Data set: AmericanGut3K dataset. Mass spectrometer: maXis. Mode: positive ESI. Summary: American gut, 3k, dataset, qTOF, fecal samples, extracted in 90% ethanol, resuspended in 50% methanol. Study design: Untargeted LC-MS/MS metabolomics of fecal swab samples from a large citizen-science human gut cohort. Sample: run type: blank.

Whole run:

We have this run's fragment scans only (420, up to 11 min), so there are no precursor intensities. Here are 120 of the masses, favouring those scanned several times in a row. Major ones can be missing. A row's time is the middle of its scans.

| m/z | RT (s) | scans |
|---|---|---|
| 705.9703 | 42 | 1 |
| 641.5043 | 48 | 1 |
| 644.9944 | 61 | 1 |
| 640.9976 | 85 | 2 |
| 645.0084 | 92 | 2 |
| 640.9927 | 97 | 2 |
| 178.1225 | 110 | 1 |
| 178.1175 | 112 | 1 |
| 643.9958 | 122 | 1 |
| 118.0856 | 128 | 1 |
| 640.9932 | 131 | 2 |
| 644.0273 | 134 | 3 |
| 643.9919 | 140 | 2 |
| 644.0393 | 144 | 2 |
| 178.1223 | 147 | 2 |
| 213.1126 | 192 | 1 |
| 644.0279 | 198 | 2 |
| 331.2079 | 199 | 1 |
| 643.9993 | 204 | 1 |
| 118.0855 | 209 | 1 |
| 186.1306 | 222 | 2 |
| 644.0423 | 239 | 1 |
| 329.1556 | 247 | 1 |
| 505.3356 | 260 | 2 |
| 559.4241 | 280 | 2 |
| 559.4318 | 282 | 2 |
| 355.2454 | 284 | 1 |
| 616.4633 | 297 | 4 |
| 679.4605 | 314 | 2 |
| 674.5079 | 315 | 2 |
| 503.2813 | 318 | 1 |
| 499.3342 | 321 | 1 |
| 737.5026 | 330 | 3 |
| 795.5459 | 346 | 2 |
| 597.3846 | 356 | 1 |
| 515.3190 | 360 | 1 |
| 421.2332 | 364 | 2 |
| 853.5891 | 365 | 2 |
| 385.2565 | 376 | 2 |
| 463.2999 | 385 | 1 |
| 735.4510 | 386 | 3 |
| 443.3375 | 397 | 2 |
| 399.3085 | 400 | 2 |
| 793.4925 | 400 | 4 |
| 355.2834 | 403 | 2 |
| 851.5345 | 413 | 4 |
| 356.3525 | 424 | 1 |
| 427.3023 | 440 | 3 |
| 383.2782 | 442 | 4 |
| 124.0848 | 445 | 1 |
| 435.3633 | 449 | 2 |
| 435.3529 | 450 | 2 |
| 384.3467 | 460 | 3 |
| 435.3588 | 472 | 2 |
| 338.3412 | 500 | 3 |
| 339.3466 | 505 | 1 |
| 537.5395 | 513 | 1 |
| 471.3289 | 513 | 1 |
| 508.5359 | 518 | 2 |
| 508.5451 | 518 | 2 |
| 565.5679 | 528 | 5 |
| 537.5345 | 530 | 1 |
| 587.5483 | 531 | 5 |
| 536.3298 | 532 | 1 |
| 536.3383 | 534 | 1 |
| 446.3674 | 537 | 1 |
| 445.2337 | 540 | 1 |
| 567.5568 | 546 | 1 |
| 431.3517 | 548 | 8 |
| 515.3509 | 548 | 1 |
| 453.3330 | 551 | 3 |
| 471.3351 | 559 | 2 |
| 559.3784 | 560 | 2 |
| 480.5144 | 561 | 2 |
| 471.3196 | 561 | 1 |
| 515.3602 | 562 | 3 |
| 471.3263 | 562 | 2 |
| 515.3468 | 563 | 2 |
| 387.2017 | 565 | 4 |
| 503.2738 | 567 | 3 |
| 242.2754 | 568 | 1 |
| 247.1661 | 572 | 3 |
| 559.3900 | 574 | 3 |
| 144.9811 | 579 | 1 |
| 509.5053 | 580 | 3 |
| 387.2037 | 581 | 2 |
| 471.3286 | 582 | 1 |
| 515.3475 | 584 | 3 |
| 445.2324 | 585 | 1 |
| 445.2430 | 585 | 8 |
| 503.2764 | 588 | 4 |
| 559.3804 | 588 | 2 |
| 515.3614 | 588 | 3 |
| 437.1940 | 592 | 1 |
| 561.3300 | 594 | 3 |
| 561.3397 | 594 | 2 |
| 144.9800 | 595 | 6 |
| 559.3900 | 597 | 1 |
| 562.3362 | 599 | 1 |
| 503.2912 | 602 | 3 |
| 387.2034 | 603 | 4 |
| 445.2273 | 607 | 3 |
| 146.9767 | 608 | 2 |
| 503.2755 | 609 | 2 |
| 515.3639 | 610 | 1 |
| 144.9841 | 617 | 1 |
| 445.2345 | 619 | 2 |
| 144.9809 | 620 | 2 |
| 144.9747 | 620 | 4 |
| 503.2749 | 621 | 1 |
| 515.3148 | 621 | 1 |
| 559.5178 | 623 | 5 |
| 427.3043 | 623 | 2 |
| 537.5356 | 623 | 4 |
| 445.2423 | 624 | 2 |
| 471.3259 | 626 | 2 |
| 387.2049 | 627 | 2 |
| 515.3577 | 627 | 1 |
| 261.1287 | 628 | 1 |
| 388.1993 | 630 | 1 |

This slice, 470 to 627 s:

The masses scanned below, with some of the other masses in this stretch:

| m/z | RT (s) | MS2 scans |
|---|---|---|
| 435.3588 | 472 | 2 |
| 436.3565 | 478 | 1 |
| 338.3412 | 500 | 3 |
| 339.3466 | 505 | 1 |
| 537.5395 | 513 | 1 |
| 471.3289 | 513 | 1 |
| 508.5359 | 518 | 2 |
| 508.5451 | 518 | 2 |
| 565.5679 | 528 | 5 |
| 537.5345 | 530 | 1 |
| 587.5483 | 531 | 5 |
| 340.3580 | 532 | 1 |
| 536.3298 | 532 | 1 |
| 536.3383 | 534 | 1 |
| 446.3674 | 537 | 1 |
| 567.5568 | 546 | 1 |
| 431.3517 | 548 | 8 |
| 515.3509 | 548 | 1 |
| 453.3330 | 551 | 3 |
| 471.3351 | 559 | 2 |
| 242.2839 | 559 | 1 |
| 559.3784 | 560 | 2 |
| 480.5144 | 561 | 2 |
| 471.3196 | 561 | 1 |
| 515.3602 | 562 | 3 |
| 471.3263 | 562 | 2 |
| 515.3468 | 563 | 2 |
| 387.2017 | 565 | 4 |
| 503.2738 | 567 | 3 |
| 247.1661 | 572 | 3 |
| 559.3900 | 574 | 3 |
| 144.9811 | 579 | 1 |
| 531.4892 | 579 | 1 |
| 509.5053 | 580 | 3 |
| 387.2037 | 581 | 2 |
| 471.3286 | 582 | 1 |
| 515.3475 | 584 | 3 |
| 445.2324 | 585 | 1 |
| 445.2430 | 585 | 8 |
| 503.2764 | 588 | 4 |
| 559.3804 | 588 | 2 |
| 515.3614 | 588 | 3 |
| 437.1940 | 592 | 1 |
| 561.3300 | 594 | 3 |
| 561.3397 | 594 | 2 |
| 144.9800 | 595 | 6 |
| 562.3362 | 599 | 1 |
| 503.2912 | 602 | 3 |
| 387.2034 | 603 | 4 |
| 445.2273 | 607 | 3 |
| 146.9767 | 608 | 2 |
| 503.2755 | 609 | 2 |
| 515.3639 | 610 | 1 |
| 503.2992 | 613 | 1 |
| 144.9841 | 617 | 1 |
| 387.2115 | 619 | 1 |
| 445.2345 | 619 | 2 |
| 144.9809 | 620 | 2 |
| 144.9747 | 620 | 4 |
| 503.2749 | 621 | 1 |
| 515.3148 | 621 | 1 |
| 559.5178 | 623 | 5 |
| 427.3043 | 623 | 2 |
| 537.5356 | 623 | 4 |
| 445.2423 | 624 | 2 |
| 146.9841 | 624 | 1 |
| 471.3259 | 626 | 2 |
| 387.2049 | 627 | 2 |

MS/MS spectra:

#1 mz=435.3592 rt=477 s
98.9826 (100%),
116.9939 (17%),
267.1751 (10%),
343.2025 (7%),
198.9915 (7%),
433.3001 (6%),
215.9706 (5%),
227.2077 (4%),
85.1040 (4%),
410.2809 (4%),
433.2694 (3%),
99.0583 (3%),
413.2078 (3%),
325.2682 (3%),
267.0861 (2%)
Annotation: Ion formula C24H52O4P+; adduct and structure open. This scan alone may not settle the call. Much of the strong signal is not assigned to this ion.

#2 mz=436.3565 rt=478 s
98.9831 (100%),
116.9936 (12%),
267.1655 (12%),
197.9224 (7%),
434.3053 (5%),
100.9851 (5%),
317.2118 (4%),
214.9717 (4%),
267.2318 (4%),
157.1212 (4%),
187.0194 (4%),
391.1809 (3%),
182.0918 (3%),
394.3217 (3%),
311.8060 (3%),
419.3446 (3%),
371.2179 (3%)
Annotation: Ion formula probably C23H51NO4P+. This scan alone may not settle the call.
Peak assignments:
  98.9831: H4O4P+

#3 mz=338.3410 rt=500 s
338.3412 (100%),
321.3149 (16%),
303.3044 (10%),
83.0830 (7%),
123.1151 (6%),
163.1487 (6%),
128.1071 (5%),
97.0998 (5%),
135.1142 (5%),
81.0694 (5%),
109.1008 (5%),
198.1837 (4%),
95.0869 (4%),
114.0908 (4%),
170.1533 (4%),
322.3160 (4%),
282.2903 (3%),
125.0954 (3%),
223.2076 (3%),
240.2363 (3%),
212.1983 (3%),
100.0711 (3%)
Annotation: Tentatively the lipid FA 22:1 amide (C22H43NO, [M+H]+).
Peak assignments:
  338.3412: precursor
  321.3149: C22H41O+ loss of NH3
  303.3044: C22H39+ loss of H2O + NH3
  198.1837: C12H24NO+
  170.1533: C10H20NO+
  163.1487: C12H19+
  128.1071: C7H14NO+
  125.0954: C8H13O+
  114.0908: C6H12NO+
  109.1008: C8H13+
  81.0694: C6H9+

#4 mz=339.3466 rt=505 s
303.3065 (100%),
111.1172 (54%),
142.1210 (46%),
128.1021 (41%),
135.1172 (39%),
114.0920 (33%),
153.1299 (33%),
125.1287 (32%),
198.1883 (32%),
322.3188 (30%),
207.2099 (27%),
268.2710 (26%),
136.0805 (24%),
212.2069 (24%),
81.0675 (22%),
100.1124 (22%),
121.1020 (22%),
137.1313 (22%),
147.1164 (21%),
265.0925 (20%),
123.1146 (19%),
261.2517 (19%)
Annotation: Ion formula probably C22H44NO+. The selected precursor is its M+1 isotope peak.

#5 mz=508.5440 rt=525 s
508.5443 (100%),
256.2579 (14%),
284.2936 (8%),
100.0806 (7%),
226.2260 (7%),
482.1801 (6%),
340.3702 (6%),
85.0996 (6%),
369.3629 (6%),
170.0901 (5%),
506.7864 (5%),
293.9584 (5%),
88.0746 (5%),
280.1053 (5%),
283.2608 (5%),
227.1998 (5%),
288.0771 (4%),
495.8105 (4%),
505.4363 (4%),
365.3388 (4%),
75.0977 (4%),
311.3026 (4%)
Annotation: Ion formula probably C34H70NO+. This scan alone may not settle the call.

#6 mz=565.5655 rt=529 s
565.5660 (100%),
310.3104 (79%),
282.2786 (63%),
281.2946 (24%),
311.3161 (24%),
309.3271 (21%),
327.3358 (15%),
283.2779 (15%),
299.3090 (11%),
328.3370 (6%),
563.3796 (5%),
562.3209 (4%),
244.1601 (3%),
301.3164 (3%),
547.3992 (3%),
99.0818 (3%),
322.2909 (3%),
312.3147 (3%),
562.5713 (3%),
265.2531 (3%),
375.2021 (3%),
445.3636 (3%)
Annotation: Likely N-[2-(hexadecanoylamino)ethyl]octadecanamide, CCCCCCCCCCCCCCCCCC(=O)NCCNC(=O)CCCCCCCCCCCCCCC or a close isomer (C36H72N2O2, [M+H]+).
Peak assignments:
  565.5660: precursor
  327.3358: C20H43N2O+
  310.3104: C20H40NO+
  309.3271: C20H41N2+
  282.2786: C18H36NO+
  281.2946: C18H37N2+

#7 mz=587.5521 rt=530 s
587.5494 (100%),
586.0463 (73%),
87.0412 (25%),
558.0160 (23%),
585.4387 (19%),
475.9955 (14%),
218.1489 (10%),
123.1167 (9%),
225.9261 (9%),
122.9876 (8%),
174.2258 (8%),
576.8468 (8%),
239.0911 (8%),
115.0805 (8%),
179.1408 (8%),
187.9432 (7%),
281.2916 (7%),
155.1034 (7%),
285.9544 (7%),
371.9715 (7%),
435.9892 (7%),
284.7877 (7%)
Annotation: Appears at about the same time as scan 6, and together they fit one molecule, C36H72N2O2, as [M+H]+ there and [M+Na]+ here. The ion is then C36H72N2NaO2+.

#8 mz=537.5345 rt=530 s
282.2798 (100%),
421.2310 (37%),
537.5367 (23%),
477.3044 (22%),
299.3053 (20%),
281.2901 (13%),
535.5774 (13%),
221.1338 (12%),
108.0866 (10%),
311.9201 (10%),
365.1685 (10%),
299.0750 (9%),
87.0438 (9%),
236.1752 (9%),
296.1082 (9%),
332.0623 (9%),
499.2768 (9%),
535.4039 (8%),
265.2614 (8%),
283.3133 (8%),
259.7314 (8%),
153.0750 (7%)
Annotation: Ion C34H69N2O2+, likely [M+H]+ of C34H68N2O2; structure open.

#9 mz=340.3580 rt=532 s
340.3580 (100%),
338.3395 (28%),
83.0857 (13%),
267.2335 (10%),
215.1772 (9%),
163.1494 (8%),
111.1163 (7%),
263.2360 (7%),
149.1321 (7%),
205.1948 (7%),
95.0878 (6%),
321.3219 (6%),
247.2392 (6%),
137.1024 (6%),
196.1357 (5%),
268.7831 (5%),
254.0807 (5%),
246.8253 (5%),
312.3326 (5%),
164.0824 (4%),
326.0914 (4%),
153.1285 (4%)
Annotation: Ion formula probably C22H46NO+. This scan alone may not settle the call.

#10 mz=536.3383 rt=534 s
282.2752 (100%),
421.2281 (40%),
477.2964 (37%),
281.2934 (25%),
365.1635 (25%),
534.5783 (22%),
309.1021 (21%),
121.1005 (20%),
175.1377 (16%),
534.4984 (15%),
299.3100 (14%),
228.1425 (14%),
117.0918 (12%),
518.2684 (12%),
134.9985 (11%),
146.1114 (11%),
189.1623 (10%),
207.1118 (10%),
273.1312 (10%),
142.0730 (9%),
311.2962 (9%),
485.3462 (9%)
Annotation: Fragments with one fitting formula: 121.1005 C9H13+, 117.0918 C6H13O2+. No formula scored well. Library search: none.

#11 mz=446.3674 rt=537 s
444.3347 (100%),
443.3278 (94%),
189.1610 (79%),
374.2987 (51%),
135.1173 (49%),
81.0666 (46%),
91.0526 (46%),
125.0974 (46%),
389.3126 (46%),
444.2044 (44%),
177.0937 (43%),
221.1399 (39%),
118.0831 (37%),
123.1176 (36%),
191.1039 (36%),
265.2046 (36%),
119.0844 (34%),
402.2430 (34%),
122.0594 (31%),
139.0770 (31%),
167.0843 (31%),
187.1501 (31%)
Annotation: Fragments with one fitting formula: 135.1173 C10H15+. No formula scored well. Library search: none.

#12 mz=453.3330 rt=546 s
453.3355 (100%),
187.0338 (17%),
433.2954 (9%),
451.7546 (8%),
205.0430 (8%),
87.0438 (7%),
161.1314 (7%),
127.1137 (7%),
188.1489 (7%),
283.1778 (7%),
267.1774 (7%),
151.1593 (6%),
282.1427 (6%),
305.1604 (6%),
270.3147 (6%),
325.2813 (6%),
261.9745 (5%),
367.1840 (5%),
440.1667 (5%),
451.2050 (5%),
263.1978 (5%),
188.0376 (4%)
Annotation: Ion formula probably C30H45O3+. This scan alone may not settle the call.

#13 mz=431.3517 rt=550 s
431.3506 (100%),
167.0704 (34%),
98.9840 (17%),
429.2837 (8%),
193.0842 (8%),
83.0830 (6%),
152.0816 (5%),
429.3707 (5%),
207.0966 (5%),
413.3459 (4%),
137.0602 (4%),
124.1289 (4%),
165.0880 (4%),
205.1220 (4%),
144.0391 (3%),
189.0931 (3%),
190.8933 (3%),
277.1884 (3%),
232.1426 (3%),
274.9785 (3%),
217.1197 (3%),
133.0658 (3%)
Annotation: Ion formula C28H47O3+; adduct and structure open.

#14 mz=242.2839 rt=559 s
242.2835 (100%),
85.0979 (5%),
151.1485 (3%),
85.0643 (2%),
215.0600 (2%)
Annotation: Ion formula probably C16H36N+.

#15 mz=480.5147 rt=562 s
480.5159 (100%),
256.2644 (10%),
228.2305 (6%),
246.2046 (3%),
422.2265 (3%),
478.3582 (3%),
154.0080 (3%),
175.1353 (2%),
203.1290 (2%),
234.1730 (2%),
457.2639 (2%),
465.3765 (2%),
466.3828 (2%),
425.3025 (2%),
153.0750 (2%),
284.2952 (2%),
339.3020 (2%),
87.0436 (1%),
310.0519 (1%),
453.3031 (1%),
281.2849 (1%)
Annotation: Ion formula probably C32H66NO+. This scan alone may not settle the call.

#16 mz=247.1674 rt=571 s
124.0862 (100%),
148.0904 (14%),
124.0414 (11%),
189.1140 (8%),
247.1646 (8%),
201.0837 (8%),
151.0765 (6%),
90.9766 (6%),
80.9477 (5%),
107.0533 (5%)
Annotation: Ion formula probably C12H19N6+. This scan alone may not settle the call.
Peak assignments:
  247.1646: precursor
  189.1140: C10H13N4+ loss of C2H6N2
  124.0862: C6H10N3+

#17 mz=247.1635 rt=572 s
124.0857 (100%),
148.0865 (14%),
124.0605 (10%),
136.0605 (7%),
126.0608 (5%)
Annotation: Ion formula probably C11H23N2O4+. This scan alone may not settle the call.

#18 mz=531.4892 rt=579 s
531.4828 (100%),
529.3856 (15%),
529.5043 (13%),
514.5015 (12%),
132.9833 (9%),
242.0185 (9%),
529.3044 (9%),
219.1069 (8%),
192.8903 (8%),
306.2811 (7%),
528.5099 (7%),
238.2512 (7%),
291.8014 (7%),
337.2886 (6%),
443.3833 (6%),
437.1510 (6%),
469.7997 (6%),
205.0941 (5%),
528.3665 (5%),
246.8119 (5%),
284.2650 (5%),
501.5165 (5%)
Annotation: Ion formula probably C32H64N2NaO2+. Another ion of the same compound would help confirm this.

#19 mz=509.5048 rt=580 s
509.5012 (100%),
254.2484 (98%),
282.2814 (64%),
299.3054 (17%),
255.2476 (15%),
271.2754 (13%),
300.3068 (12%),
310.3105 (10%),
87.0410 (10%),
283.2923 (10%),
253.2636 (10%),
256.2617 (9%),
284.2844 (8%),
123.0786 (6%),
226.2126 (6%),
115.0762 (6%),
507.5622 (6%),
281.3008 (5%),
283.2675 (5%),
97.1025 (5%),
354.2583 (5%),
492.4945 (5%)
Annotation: Ion formula probably C32H65N2O2+. This scan alone may not settle the call.
Peak assignments:
  509.5012: precursor
  310.3105: C20H40NO+
  299.3054: C18H39N2O+
  271.2754: C16H35N2O+
  256.2617: C16H34NO+
  254.2484: C16H32NO+
  253.2636: C16H33N2+

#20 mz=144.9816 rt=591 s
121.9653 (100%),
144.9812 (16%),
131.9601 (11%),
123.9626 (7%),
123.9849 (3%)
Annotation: Reads as inorganic or metal-containing ion.

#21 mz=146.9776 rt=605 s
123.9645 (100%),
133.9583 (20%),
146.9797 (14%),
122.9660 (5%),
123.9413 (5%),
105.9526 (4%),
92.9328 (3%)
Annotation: Reads as inorganic or metal-containing ion.

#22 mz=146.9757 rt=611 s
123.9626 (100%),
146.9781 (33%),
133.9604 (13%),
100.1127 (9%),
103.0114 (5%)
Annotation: Reads as inorganic or metal-containing ion. This scan alone may not settle the call.

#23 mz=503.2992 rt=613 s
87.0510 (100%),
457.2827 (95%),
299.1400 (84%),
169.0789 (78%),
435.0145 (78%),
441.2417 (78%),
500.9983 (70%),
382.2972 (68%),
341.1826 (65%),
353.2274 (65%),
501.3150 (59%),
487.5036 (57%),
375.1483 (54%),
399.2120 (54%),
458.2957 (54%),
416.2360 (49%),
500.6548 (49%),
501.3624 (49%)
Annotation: Ion formula probably C27H44NaO7+. This scan alone may not settle the call.

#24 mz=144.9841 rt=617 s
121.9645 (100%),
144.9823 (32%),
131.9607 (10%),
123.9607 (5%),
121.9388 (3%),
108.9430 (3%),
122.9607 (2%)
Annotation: Reads as inorganic or metal-containing ion.

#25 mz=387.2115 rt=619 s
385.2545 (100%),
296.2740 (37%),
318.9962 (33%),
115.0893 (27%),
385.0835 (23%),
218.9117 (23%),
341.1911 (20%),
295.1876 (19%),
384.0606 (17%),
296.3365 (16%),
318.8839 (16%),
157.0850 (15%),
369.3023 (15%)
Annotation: Ion formula probably C22H31N2O2S+. This scan alone may not settle the call.

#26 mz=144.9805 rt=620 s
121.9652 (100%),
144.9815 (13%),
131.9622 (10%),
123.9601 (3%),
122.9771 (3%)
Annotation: Reads as inorganic or metal-containing ion.

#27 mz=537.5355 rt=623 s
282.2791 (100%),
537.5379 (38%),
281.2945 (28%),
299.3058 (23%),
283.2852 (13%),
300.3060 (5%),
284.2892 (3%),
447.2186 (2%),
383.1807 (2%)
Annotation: Tentatively N-[2-(hexadecanoylamino)ethyl]hexadecanamide, CCCCCCCCCCCCCCCC(=O)NCCNC(=O)CCCCCCCCCCCCCCC or a related isomer (C34H68N2O2, [M+H]+). Class: Fatty Acyls.
Peak assignments:
  537.5379: precursor
  299.3058: C18H39N2O+
  282.2791: C18H36NO+
  281.2945: C18H37N2+

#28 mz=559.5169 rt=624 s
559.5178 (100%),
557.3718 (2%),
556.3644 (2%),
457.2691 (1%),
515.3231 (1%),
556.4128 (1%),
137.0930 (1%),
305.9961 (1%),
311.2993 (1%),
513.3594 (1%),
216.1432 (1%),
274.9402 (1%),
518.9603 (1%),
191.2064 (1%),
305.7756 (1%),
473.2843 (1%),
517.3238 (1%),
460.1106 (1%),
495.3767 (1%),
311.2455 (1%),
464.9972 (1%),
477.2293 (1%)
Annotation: Comes out with scan 27, and the two masses fit one molecule, C34H68N2O2, as [M+H]+ there and [M+Na]+ here. That would make the ion C34H68N2NaO2+.

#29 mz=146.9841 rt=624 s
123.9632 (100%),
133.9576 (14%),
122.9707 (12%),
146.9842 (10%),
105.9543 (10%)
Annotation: Reads as inorganic or metal-containing ion.

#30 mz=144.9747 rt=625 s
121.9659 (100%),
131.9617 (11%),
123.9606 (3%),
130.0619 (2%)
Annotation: Reads as inorganic or metal-containing ion.

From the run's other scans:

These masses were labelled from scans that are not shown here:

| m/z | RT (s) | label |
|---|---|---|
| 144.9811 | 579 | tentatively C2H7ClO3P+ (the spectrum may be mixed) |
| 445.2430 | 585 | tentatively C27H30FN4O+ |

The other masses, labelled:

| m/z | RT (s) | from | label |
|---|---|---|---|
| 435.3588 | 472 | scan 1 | probably C24H52O4P+ (the spectrum may be mixed) |
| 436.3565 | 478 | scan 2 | tentatively C23H51NO4P+ |
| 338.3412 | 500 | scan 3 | tentatively FA 22:1 amide, C22H43NO [M+H]+, usually a lab contaminant |
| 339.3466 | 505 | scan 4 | perhaps an isotope peak of C22H44NO+ |
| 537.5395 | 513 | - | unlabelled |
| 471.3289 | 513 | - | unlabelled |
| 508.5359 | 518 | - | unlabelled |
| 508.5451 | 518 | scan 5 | tentatively C34H70NO+ |
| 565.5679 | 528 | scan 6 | likely N-[2-(hexadecanoylamino)ethyl]octadecanamide or an isomer, C36H72N2O2 [M+H]+, usually a lab contaminant |
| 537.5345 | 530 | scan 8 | probably C34H68N2O2 [M+H]+ |
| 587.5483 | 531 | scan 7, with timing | probably [M+Na]+ of the molecule that gives 565.5679 (likely N-[2-(hexadecanoylamino)ethyl]octadecanamide or an isomer), usually a lab contaminant |
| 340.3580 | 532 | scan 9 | tentatively C22H46NO+ |
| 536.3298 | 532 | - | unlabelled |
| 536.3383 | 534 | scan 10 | unlabelled |
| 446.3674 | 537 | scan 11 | unlabelled |
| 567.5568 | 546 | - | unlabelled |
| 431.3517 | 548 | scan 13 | probably C28H47O3+ |
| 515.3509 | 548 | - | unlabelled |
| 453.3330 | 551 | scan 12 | tentatively C30H45O3+ |
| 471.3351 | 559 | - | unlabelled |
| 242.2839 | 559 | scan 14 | tentatively C16H36N+ |
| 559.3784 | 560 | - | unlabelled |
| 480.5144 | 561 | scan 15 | tentatively C32H66NO+ |
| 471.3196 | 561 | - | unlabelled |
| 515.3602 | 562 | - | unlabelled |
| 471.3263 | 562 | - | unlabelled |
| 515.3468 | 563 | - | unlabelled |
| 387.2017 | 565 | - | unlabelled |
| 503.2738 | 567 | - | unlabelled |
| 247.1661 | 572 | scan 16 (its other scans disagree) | tentatively C12H19N6+ |
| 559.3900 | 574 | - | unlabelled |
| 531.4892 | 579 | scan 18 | tentatively C32H64N2NaO2+ |
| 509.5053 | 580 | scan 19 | tentatively C32H65N2O2+ |
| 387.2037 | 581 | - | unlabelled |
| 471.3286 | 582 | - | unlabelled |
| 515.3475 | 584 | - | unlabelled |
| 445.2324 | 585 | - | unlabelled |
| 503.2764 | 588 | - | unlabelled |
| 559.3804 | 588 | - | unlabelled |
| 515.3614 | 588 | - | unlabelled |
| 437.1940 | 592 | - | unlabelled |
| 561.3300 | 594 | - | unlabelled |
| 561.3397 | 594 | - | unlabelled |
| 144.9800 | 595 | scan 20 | probably an inorganic or metal-containing ion |
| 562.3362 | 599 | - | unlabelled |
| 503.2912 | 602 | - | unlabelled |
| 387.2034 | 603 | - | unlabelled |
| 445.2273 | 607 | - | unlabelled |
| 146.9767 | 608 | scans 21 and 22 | probably an inorganic or metal-containing ion |
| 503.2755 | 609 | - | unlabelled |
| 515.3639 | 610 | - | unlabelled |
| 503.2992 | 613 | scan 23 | tentatively C27H44NaO7+ |
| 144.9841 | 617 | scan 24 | probably an inorganic or metal-containing ion |
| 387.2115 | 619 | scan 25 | tentatively C22H31N2O2S+ |
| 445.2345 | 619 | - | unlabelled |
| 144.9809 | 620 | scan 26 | probably an inorganic or metal-containing ion |
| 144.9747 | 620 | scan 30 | probably an inorganic or metal-containing ion |
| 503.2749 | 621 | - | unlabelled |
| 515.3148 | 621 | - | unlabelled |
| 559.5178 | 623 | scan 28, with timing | probably [M+Na]+ of the molecule that gives 537.5356 (tentatively N-[2-(hexadecanoylamino)ethyl]hexadecanamide or an isomer), usually a lab contaminant |
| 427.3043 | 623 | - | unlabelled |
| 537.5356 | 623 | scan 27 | tentatively N-[2-(hexadecanoylamino)ethyl]hexadecanamide or an isomer, C34H68N2O2 [M+H]+, usually a lab contaminant |
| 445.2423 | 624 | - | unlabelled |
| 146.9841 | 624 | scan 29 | probably an inorganic or metal-containing ion |
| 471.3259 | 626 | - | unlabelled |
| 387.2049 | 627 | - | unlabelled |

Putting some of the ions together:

- At 528 s, 2 masses probably come from one molecule, likely N-[2-(hexadecanoylamino)ethyl]octadecanamide or an isomer (C36H72N2O2), usually a lab contaminant: 565.5679 [M+H]+ and 587.5483 [M+Na]+.
- At 623 s, 2 masses probably come from one molecule, tentatively N-[2-(hexadecanoylamino)ethyl]hexadecanamide or an isomer (C34H68N2O2), usually a lab contaminant: 537.5356 [M+H]+ and 559.5178 [M+Na]+.